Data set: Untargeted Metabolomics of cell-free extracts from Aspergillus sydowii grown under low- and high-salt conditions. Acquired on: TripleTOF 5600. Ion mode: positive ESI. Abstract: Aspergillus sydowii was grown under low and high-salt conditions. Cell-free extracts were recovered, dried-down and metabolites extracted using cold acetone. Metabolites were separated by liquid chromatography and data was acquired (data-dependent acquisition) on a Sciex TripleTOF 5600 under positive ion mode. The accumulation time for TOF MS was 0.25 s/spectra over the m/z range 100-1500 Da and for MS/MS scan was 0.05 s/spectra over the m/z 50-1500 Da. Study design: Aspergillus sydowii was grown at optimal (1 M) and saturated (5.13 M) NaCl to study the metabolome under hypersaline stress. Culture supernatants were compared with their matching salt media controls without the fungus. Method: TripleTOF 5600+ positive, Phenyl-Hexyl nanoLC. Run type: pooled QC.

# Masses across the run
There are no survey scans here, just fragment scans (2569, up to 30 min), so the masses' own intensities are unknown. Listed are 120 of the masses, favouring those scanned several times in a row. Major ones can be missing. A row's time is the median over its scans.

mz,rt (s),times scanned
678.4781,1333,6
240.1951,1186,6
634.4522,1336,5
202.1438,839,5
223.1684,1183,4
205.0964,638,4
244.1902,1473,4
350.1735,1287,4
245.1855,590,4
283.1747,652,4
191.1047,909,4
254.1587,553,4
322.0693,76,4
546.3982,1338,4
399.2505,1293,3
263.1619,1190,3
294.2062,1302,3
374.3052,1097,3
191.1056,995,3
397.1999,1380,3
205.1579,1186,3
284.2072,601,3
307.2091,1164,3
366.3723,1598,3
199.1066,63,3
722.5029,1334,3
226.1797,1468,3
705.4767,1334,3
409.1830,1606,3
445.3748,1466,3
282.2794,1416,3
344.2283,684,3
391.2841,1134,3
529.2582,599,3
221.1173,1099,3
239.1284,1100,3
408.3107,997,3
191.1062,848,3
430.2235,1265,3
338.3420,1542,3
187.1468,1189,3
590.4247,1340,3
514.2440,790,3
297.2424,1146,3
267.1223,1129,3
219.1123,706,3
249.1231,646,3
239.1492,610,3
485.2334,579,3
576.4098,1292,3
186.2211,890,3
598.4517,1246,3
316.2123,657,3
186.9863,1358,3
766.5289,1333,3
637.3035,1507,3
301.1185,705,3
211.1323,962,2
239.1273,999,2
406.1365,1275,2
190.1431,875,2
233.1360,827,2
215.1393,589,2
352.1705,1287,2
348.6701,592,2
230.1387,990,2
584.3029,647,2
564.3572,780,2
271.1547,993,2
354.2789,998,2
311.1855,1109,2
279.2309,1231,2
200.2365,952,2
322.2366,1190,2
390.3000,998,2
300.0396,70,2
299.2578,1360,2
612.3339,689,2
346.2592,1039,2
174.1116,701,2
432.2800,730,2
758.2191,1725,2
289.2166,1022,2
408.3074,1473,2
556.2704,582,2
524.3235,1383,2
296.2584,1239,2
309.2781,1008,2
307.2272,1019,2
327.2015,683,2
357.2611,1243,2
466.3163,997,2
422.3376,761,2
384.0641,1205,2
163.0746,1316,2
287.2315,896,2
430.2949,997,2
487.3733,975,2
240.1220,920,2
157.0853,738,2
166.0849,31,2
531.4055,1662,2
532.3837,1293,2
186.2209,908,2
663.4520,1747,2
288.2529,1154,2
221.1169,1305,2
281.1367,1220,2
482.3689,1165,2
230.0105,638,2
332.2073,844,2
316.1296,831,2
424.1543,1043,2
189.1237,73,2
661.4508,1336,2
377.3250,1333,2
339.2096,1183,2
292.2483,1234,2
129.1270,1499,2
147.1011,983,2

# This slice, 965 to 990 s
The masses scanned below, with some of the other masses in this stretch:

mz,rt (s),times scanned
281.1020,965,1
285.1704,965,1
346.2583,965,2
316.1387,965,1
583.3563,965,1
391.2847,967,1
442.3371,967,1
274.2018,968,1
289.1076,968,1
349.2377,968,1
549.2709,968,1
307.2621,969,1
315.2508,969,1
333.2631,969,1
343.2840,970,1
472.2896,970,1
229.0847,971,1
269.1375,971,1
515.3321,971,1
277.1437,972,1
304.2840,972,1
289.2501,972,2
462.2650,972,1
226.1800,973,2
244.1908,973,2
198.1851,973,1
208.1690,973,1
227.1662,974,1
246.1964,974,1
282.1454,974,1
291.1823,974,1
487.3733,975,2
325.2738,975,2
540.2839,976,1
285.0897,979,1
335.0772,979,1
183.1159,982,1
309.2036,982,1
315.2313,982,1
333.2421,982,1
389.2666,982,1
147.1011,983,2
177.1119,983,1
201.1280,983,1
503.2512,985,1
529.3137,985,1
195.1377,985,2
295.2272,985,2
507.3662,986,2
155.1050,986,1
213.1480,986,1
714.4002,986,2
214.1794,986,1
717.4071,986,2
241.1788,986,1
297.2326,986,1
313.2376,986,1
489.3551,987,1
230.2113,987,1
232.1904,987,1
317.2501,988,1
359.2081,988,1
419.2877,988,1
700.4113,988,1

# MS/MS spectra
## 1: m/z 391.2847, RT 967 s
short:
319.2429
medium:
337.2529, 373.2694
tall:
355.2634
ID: Level 2: cholic acid | C24H40O5 | [M+H-H2O]+ | CC(CCC(=O)O)C1CCC2C3C(O)CC4CC(O)CCC4(C)C3CC(O)C12C. (Steroids and steroid derivatives).
Fragment ions:
m/z 319.2429 C24H31+
m/z 337.2529 C24H33O+ (3 H2O lost)
m/z 355.2634 C24H35O2+ (2 H2O lost)

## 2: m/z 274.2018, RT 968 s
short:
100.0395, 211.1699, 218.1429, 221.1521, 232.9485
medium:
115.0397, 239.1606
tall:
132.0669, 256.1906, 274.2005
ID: Best ion formula, uncertain: C14H28NO4+. Estimated probability 0.59.
Fragment ions:
m/z 100.0395 C4H6NO2+ (C10H22O2 lost)
m/z 115.0397 C5H7O3+ (C9H21NO lost)
m/z 132.0669 C5H10NO3+ (C9H18O lost)
m/z 211.1699 C13H23O2+ (CH5NO2 lost)
m/z 221.1521 C14H21O2+ (2 H2O + NH3 lost)
m/z 256.1906 C14H26NO3+ (H2O lost)
m/z 274.2005 C14H28NO4+ (precursor)

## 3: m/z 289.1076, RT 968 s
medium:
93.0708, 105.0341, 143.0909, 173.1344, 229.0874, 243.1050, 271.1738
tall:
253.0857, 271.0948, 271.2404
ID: C16H17O5+; most likely C16H16O5 as [M+H]+. No structure assigned. Estimated probability 0.71.
Fragment ions:
m/z 93.0708 C7H9+ (C9H8O5 lost)
m/z 105.0341 C7H5O+ (C9H12O4 lost)
m/z 173.1344 C13H17+ (C3O5 lost)
m/z 229.0874 C14H13O3+ (C2H4O2 lost)
m/z 253.0857 C16H13O3+ (2 H2O lost)
m/z 271.0948 C16H15O4+ (H2O lost)

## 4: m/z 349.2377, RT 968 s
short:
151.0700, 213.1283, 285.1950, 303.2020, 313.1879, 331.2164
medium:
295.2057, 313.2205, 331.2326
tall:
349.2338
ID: Losses from the precursor: 2 H2O to 313.2205, 3 H2O to 295.2057.

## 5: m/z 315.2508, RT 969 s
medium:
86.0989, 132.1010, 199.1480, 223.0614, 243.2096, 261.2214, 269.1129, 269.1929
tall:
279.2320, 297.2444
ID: Best ion formula, uncertain: C18H35O4+. Estimated probability 0.84.
Fragment ions:
m/z 199.1480 C15H19+
m/z 243.2096 C18H27+
m/z 261.2214 C18H29O+ (3 H2O lost)
m/z 279.2320 C18H31O2+ (2 H2O lost)
m/z 297.2444 C18H33O3+ (H2O lost)

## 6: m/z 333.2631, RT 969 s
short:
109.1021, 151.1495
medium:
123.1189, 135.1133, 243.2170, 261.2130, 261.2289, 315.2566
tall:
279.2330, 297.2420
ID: Best ion formula, uncertain: C18H37O5+. Another ion of the same compound would help confirm this. Estimated probability 0.61.
Fragment ions:
m/z 109.1021 C8H13+
m/z 151.1495 C11H19+
m/z 279.2330 C18H31O2+ (3 H2O lost)
m/z 297.2420 C18H33O3+ (2 H2O lost)
m/z 315.2566 C18H35O4+ (H2O lost)

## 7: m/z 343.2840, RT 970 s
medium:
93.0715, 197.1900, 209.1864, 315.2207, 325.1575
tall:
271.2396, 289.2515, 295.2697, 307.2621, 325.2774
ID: Best ion formula, uncertain: C20H39O4+. Estimated probability 0.76.
Fragment ions:
m/z 93.0715 C7H9+
m/z 197.1900 C13H25O+ (C7H14O3 lost)
m/z 289.2515 C20H33O+ (3 H2O lost)
m/z 307.2621 C20H35O2+ (2 H2O lost)
m/z 325.2774 C20H37O3+ (H2O lost)

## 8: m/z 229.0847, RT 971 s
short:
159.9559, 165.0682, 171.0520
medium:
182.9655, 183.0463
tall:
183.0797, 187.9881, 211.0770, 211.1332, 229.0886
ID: C14H13O3+; most likely C14H12O3 as [M+H]+. No structure assigned. Estimated probability 0.76.
Fragment ions:
m/z 183.0463 C12H7O2+ (C2H6O lost)
m/z 183.0797 C13H11O+ (CH2O2 lost)
m/z 211.0770 C14H11O2+ (H2O lost)
m/z 229.0886 C14H13O3+ (precursor)

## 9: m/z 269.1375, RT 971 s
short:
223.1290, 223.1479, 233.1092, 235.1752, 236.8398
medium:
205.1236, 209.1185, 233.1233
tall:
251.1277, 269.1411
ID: Losses from the precursor: H2O to 251.1277, C2H4O2 to 209.1185, CH2O2 + H2O to 205.1236.

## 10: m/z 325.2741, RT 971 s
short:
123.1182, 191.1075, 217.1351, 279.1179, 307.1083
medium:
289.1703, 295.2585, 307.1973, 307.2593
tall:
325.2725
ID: Best ion formula, uncertain: C20H37O3+.

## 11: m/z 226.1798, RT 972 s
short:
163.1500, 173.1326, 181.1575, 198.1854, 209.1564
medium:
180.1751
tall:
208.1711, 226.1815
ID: The ion is C13H24NO2+. Estimated probability 1.00.
Fragment ions:
m/z 163.1500 C12H19+ (CH5NO2 lost)
m/z 173.1326 C13H17+ (2 H2O + NH3 lost)
m/z 180.1751 C12H22N+ (CH2O2 lost)
m/z 181.1575 C12H21O+ (CH3NO lost)
m/z 198.1854 C12H24NO+ (CO lost)
m/z 208.1711 C13H22NO+ (H2O lost)
m/z 226.1815 C13H24NO2+ (precursor)

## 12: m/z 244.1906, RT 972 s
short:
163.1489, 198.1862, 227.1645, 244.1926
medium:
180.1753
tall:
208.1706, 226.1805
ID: The ion is C13H26NO3+. Estimated probability 1.00.
Fragment ions:
m/z 163.1489 C12H19+
m/z 180.1753 C12H22N+ (CH2O2 + H2O lost)
m/z 198.1862 C12H24NO+ (CH2O2 lost)
m/z 208.1706 C13H22NO+ (2 H2O lost)
m/z 226.1805 C13H24NO2+ (H2O lost)
m/z 244.1926 C13H26NO3+ (precursor)

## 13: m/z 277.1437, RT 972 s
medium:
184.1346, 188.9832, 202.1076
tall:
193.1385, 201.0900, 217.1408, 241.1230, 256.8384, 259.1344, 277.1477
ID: Losses from the precursor: H2O to 259.1344, 2 H2O to 241.1230.

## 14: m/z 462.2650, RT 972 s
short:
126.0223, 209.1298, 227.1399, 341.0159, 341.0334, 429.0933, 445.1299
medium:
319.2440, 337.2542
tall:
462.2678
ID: The ion is C26H40NO4S+. A better scan would help confirm this. Estimated probability 0.93.
Fragment ions:
m/z 126.0223 C2H8NO3S+
m/z 462.2678 C26H40NO4S+ (precursor)

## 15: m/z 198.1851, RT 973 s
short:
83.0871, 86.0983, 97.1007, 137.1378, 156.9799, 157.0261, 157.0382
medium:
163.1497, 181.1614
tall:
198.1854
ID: Best ion formula, uncertain: C12H24NO+. May be an in-source fragment.

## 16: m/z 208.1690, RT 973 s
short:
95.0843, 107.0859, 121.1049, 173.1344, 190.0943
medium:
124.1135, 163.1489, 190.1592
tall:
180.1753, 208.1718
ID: The ion is C13H22NO+. A better scan would help confirm this. Estimated probability 0.92.
Fragment ions:
m/z 95.0843 C7H11+ (C6H11NO lost)
m/z 107.0859 C8H11+ (C5H11NO lost)
m/z 124.1135 C8H14N+ (C5H8O lost)
m/z 163.1489 C12H19+ (CH3NO lost)
m/z 173.1344 C13H17+ (H2O + NH3 lost)
m/z 180.1753 C12H22N+ (CO lost)
m/z 190.1592 C13H20N+ (H2O lost)
m/z 208.1718 C13H22NO+ (precursor)

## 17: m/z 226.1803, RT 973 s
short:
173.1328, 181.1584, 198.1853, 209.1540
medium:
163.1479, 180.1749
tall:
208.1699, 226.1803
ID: The ion is C13H24NO2+. Estimated probability 1.00.
Fragment ions:
m/z 163.1479 C12H19+ (CH5NO2 lost)
m/z 173.1328 C13H17+ (2 H2O + NH3 lost)
m/z 180.1749 C12H22N+ (CH2O2 lost)
m/z 181.1584 C12H21O+ (CH3NO lost)
m/z 198.1853 C12H24NO+ (CO lost)
m/z 208.1699 C13H22NO+ (H2O lost)
m/z 209.1540 C13H21O2+ (NH3 lost)
m/z 226.1803 C13H24NO2+ (precursor)

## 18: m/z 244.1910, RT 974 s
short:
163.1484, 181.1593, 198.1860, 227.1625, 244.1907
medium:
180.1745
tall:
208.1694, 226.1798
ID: The ion is C13H26NO3+. Estimated probability 1.00.
Fragment ions:
m/z 163.1484 C12H19+
m/z 180.1745 C12H22N+ (CH2O2 + H2O lost)
m/z 181.1593 C12H21O+ (CH5NO2 lost)
m/z 198.1860 C12H24NO+ (CH2O2 lost)
m/z 208.1694 C13H22NO+ (2 H2O lost)
m/z 226.1798 C13H24NO2+ (H2O lost)
m/z 227.1625 C13H23O3+ (NH3 lost)
m/z 244.1907 C13H26NO3+ (precursor)

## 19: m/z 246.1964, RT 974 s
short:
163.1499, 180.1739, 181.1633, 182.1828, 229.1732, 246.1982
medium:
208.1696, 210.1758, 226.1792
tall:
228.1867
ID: Best ion formula, uncertain: C13H26NO3+. What was isolated is the M+2 isotope of that ion.

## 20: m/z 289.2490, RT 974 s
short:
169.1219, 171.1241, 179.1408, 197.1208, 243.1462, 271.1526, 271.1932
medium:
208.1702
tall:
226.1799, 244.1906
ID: C15H33N2O3+; most likely C15H29NO3 as [M+NH4]+. No structure assigned. Estimated probability 0.83.
Fragment ions:
m/z 179.1408 C7H19N2O3+ (C8H14 lost)
m/z 208.1702 C13H22NO+
m/z 226.1799 C13H24NO2+
m/z 244.1906 C13H26NO3+ (C2H7N lost)
Structure candidates for C15H29NO3 [M+NH4]+, most likely first:
N-Dodecanoyl-N-methylglycine, CCCCCCCCCCCC(=O)N(C)CC(=O)O, p=0.14
7-(octanoylamino)heptanoic acid, CCCCCCCC(=O)NCCCCCCC(=O)O, p=0.03
7-(octylamino)-7-oxoheptanoic acid, CCCCCCCCNC(=O)CCCCCC(=O)O, p=0.03
none of these, p=0.80

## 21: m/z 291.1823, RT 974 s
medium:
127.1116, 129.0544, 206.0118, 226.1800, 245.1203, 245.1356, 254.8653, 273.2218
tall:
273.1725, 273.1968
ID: Losses from the precursor: H2O to 273.1725.

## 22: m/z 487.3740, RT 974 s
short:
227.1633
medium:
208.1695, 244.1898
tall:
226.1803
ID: The ion is C26H51N2O6+. Estimated probability 0.97.
Fragment ions:
m/z 208.1695 C13H22NO+
m/z 226.1803 C13H24NO2+
m/z 244.1898 C13H26NO3+

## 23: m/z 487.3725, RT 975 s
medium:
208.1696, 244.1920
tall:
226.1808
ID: The ion is C26H51N2O6+. Estimated probability 0.97.
Fragment ions:
m/z 208.1696 C13H22NO+
m/z 226.1808 C13H24NO2+
m/z 244.1920 C13H26NO3+

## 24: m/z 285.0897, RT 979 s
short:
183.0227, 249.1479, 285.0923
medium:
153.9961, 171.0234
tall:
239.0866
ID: C12H17N2O4S+; most likely C12H16N2O4S as [M+H]+. No structure assigned. Estimated probability 0.99.
Fragment ions:
m/z 153.9961 C6H4NO2S+ (C6H13NO2 lost)
m/z 171.0234 C6H7N2O2S+ (C6H10O2 lost)
m/z 183.0227 C7H7N2O2S+ (C5H10O2 lost)
m/z 239.0866 C11H15N2O2S+ (CH2O2 lost)
m/z 285.0923 C12H17N2O4S+ (precursor)
Structure candidates for C12H16N2O4S [M+H]+, most likely first:
CCC(C)C(NC(=O)c1cc(C(N)=O)cs1)C(=O)O, p=0.19
3-methyl-2-[(2-nitrophenyl)sulfanylamino]pentanoic acid, CCC(C)C(NSc1ccccc1[N+](=O)[O-])C(=O)O, p=0.12
none of these, p=0.69

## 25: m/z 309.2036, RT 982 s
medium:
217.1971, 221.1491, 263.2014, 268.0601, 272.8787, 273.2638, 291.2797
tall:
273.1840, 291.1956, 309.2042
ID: The ion is C18H29O4+. A better scan would help confirm this. Estimated probability 0.93.
Fragment ions:
m/z 217.1971 C16H25+ (C2H4O4 lost)
m/z 263.2014 C17H27O2+ (CH2O2 lost)
m/z 273.1840 C18H25O2+ (2 H2O lost)
m/z 291.1956 C18H27O3+ (H2O lost)
m/z 309.2042 C18H29O4+ (precursor)

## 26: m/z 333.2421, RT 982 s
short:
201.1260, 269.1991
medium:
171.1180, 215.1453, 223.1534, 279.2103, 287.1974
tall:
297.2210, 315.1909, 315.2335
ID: C21H33O3+; most likely C21H32O3 as [M+H]+. No structure assigned. Estimated probability 0.79.
Fragment ions:
m/z 171.1180 C13H15+ (C8H18O3 lost)
m/z 201.1260 C14H17O+ (C7H16O2 lost)
m/z 215.1453 C15H19O+ (C6H14O2 lost)
m/z 279.2103 C21H27+ (3 H2O lost)
m/z 297.2210 C21H29O+ (2 H2O lost)
m/z 315.2335 C21H31O2+ (H2O lost)
Structure candidates for C21H32O3 [M+H]+, most likely first:
17alpha-hydroxypregnenolone, CC(=O)C1(O)CCC2C3CC=C4CC(O)CCC4(C)C3CCC21C, p=0.10
CC(=O)C1CCC2C3CC4OC45CC(O)CCC5(C)C3CCC12C, p=0.08
CC(=O)C1CCC2C3CC(O)C45CC4CCC5(C)C3C(O)CC12C, p=0.05
none of these, p=0.77

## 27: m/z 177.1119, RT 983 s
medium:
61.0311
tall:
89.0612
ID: The ion is C8H17O4+. Estimated probability 1.00.
Fragment ions:
m/z 89.0612 C4H9O2+ (C4H8O2 lost)

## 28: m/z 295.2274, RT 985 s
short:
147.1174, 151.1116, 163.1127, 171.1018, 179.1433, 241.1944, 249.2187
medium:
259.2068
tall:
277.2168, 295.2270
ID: The ion is C18H31O3+. A better scan would help confirm this. Estimated probability 0.96.
Fragment ions:
m/z 151.1116 C10H15O+ (C8H16O2 lost)
m/z 171.1018 C9H15O3+ (C9H16 lost)
m/z 179.1433 C12H19O+ (C6H12O2 lost)
m/z 241.1944 C18H25+ (3 H2O lost)
m/z 259.2068 C18H27O+ (2 H2O lost)
m/z 277.2168 C18H29O2+ (H2O lost)
m/z 295.2270 C18H31O3+ (precursor)

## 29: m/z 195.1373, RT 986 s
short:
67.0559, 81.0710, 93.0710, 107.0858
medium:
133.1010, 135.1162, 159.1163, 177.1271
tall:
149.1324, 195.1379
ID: The ion is C12H19O2+. Estimated probability 1.00.
Fragment ions:
m/z 67.0559 C5H7+ (C7H12O2 lost)
m/z 81.0710 C6H9+ (C6H10O2 lost)
m/z 93.0710 C7H9+ (C5H10O2 lost)
m/z 107.0858 C8H11+ (C4H8O2 lost)
m/z 133.1010 C10H13+ (C2H6O2 lost)
m/z 135.1162 C10H15+ (C2H4O2 lost)
m/z 149.1324 C11H17+ (CH2O2 lost)
m/z 159.1163 C12H15+ (2 H2O lost)
m/z 177.1271 C12H17O+ (H2O lost)
m/z 195.1379 C12H19O2+ (precursor)

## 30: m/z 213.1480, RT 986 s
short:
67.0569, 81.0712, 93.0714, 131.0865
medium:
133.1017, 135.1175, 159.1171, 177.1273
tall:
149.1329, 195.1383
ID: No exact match. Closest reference: Loliolide, CC1(C)CC(O)CC2(C)OC(=O)C=C12 ([M+H]+ 197.1172), shifted by +16.0313 (+CH4). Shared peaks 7, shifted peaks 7. So [M+H]+ of C12H20O3. The scaffold is a hypothesis.
Fragment ions:
m/z 81.0712 C6H9+ (C6H12O3 lost)
m/z 93.0714 C7H9+ (C5H12O3 lost)
m/z 131.0865 C10H11+
m/z 133.1017 C10H13+
m/z 135.1175 C10H15+ (C2H6O3 lost)
m/z 149.1329 C11H17+ (CH2O2 + H2O lost)
m/z 159.1171 C12H15+ (3 H2O lost)
m/z 177.1273 C12H17O+ (2 H2O lost)
m/z 195.1383 C12H19O2+ (H2O lost)

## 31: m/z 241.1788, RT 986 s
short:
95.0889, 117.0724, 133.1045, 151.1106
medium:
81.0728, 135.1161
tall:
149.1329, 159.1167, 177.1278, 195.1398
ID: Formula candidates: C14H25O3+ 0.67. If C14H25O3+: assigned ions: 195.1398 C12H19O2+, 177.1278 C12H17O+, 159.1167 C12H15+, 151.1106 C10H15O+, 149.1329 C11H17+, 135.1161 C10H15+.

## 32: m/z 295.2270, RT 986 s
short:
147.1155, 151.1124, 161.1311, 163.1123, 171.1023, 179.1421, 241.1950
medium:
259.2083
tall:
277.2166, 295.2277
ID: The ion is C18H31O3+. Estimated probability 0.99. Class: Fatty Acyls.
Fragment ions:
m/z 151.1124 C10H15O+ (C8H16O2 lost)
m/z 171.1023 C9H15O3+ (C9H16 lost)
m/z 179.1421 C12H19O+ (C6H12O2 lost)
m/z 241.1950 C18H25+ (3 H2O lost)
m/z 259.2083 C18H27O+ (2 H2O lost)
m/z 277.2166 C18H29O2+ (H2O lost)
m/z 295.2277 C18H31O3+ (precursor)

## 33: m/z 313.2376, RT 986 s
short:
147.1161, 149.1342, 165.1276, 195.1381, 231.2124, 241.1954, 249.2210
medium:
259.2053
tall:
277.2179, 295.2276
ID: The ion is C18H33O4+. Estimated probability 1.00.
Fragment ions:
m/z 147.1161 C11H15+
m/z 149.1342 C11H17+ (C7H16O4 lost)
m/z 165.1276 C11H17O+ (C7H16O3 lost)
m/z 195.1381 C12H19O2+ (C6H14O2 lost)
m/z 231.2124 C17H27+
m/z 241.1954 C18H25+
m/z 249.2210 C17H29O+ (CH2O2 + H2O lost)
m/z 259.2053 C18H27O+ (3 H2O lost)
m/z 277.2179 C18H29O2+ (2 H2O lost)
m/z 295.2276 C18H31O3+ (H2O lost)

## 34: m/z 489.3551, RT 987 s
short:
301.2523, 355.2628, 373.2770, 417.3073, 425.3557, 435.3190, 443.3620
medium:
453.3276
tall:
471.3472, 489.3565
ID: Best ion formula, uncertain: C30H49O5+. Estimated probability 0.87.
Fragment ions:
m/z 301.2523 C21H33O+ (C9H16O4 lost)
m/z 355.2628 C24H35O2+ (C6H14O3 lost)
m/z 373.2770 C24H37O3+ (C6H12O2 lost)
m/z 471.3472 C30H47O4+ (H2O lost)
m/z 489.3565 C30H49O5+ (precursor)

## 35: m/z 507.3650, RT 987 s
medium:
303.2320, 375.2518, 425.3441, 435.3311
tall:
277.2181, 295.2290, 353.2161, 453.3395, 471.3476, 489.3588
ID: Best ion formula, uncertain: C30H51O6+. Estimated probability 0.77.
Fragment ions:
m/z 277.2181 C18H29O2+
m/z 295.2290 C18H31O3+
m/z 303.2320 C20H31O2+
m/z 375.2518 C23H35O4+ (C7H16O2 lost)
m/z 425.3441 C29H45O2+
m/z 435.3311 C30H43O2+
m/z 453.3395 C30H45O3+ (3 H2O lost)
m/z 471.3476 C30H47O4+ (2 H2O lost)
m/z 489.3588 C30H49O5+ (H2O lost)

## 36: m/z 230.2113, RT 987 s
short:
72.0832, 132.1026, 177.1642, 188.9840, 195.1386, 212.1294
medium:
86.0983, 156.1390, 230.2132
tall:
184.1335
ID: C13H28NO2+; most likely C13H27NO2 as [M+H]+. No structure assigned. Some main peaks are unassigned, so the spectrum may be mixed.

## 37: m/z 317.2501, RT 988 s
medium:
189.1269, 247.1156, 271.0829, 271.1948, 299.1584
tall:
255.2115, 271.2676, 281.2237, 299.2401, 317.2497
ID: The ion is C21H33O2+. A better scan would help confirm this.

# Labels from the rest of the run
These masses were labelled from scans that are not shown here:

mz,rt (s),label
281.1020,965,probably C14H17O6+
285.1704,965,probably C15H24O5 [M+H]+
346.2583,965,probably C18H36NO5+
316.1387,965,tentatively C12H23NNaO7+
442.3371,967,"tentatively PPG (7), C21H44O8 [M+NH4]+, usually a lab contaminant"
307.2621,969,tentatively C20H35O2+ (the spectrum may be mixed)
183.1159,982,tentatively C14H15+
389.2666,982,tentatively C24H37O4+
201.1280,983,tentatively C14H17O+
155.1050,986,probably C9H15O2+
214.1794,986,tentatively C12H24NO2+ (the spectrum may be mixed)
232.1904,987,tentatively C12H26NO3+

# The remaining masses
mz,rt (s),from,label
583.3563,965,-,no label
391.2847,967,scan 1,"putatively cholic acid, C24H40O5 [M+H-H2O]+"
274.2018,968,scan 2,tentatively C14H28NO4+
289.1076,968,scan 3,probably C16H16O5 [M+H]+
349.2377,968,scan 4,no label
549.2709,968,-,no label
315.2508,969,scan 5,tentatively C18H35O4+
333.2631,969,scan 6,tentatively C18H37O5+
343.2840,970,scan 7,tentatively C20H39O4+
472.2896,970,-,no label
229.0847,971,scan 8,probably C14H12O3 [M+H]+
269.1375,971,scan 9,no label
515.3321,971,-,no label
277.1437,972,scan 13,no label
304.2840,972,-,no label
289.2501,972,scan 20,probably C15H29NO3 [M+NH4]+
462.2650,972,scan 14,probably C26H40NO4S+
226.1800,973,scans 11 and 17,C13H24NO2+
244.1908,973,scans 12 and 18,C13H26NO3+
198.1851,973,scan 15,tentatively C12H24NO+
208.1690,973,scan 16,probably C13H22NO+
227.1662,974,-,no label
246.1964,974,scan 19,perhaps an isotope peak of C13H26NO3+
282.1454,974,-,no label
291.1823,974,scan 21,no label
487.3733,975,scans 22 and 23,C26H51N2O6+
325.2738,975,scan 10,tentatively C20H37O3+
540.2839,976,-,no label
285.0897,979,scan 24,probably C12H16N2O4S [M+H]+
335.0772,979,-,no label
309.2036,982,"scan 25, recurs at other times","probably C18H29O4+ (perhaps background, or a peak's tail)"
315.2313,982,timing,probably [M+H-H2O]+ of the molecule that gives 333.2421 (C21H32O3)
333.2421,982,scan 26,probably C21H32O3 [M+H]+
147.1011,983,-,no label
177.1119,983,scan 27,C8H17O4+
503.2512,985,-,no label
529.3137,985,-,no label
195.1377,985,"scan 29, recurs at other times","C12H19O2+ (perhaps background, or a peak's tail)"
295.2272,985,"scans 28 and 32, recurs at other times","probably C18H31O3+ (perhaps background, or a peak's tail)"
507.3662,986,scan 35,tentatively C30H51O6+
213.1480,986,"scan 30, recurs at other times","probably C12H20O3 [M+H]+ (perhaps background, or a peak's tail)"
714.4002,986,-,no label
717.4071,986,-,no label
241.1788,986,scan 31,no label
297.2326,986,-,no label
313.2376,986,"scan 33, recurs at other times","C18H33O4+ (perhaps background, or a peak's tail)"
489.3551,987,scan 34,tentatively C30H49O5+
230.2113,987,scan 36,probably C13H27NO2 [M+H]+ (the spectrum may be mixed)
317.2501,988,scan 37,probably C21H33O2+
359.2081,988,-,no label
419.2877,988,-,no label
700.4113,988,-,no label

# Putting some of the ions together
- At 982 s, 2 masses probably come from one molecule, C21H32O3: 333.2421 [M+H]+ and 315.2313 [M+H-H2O]+.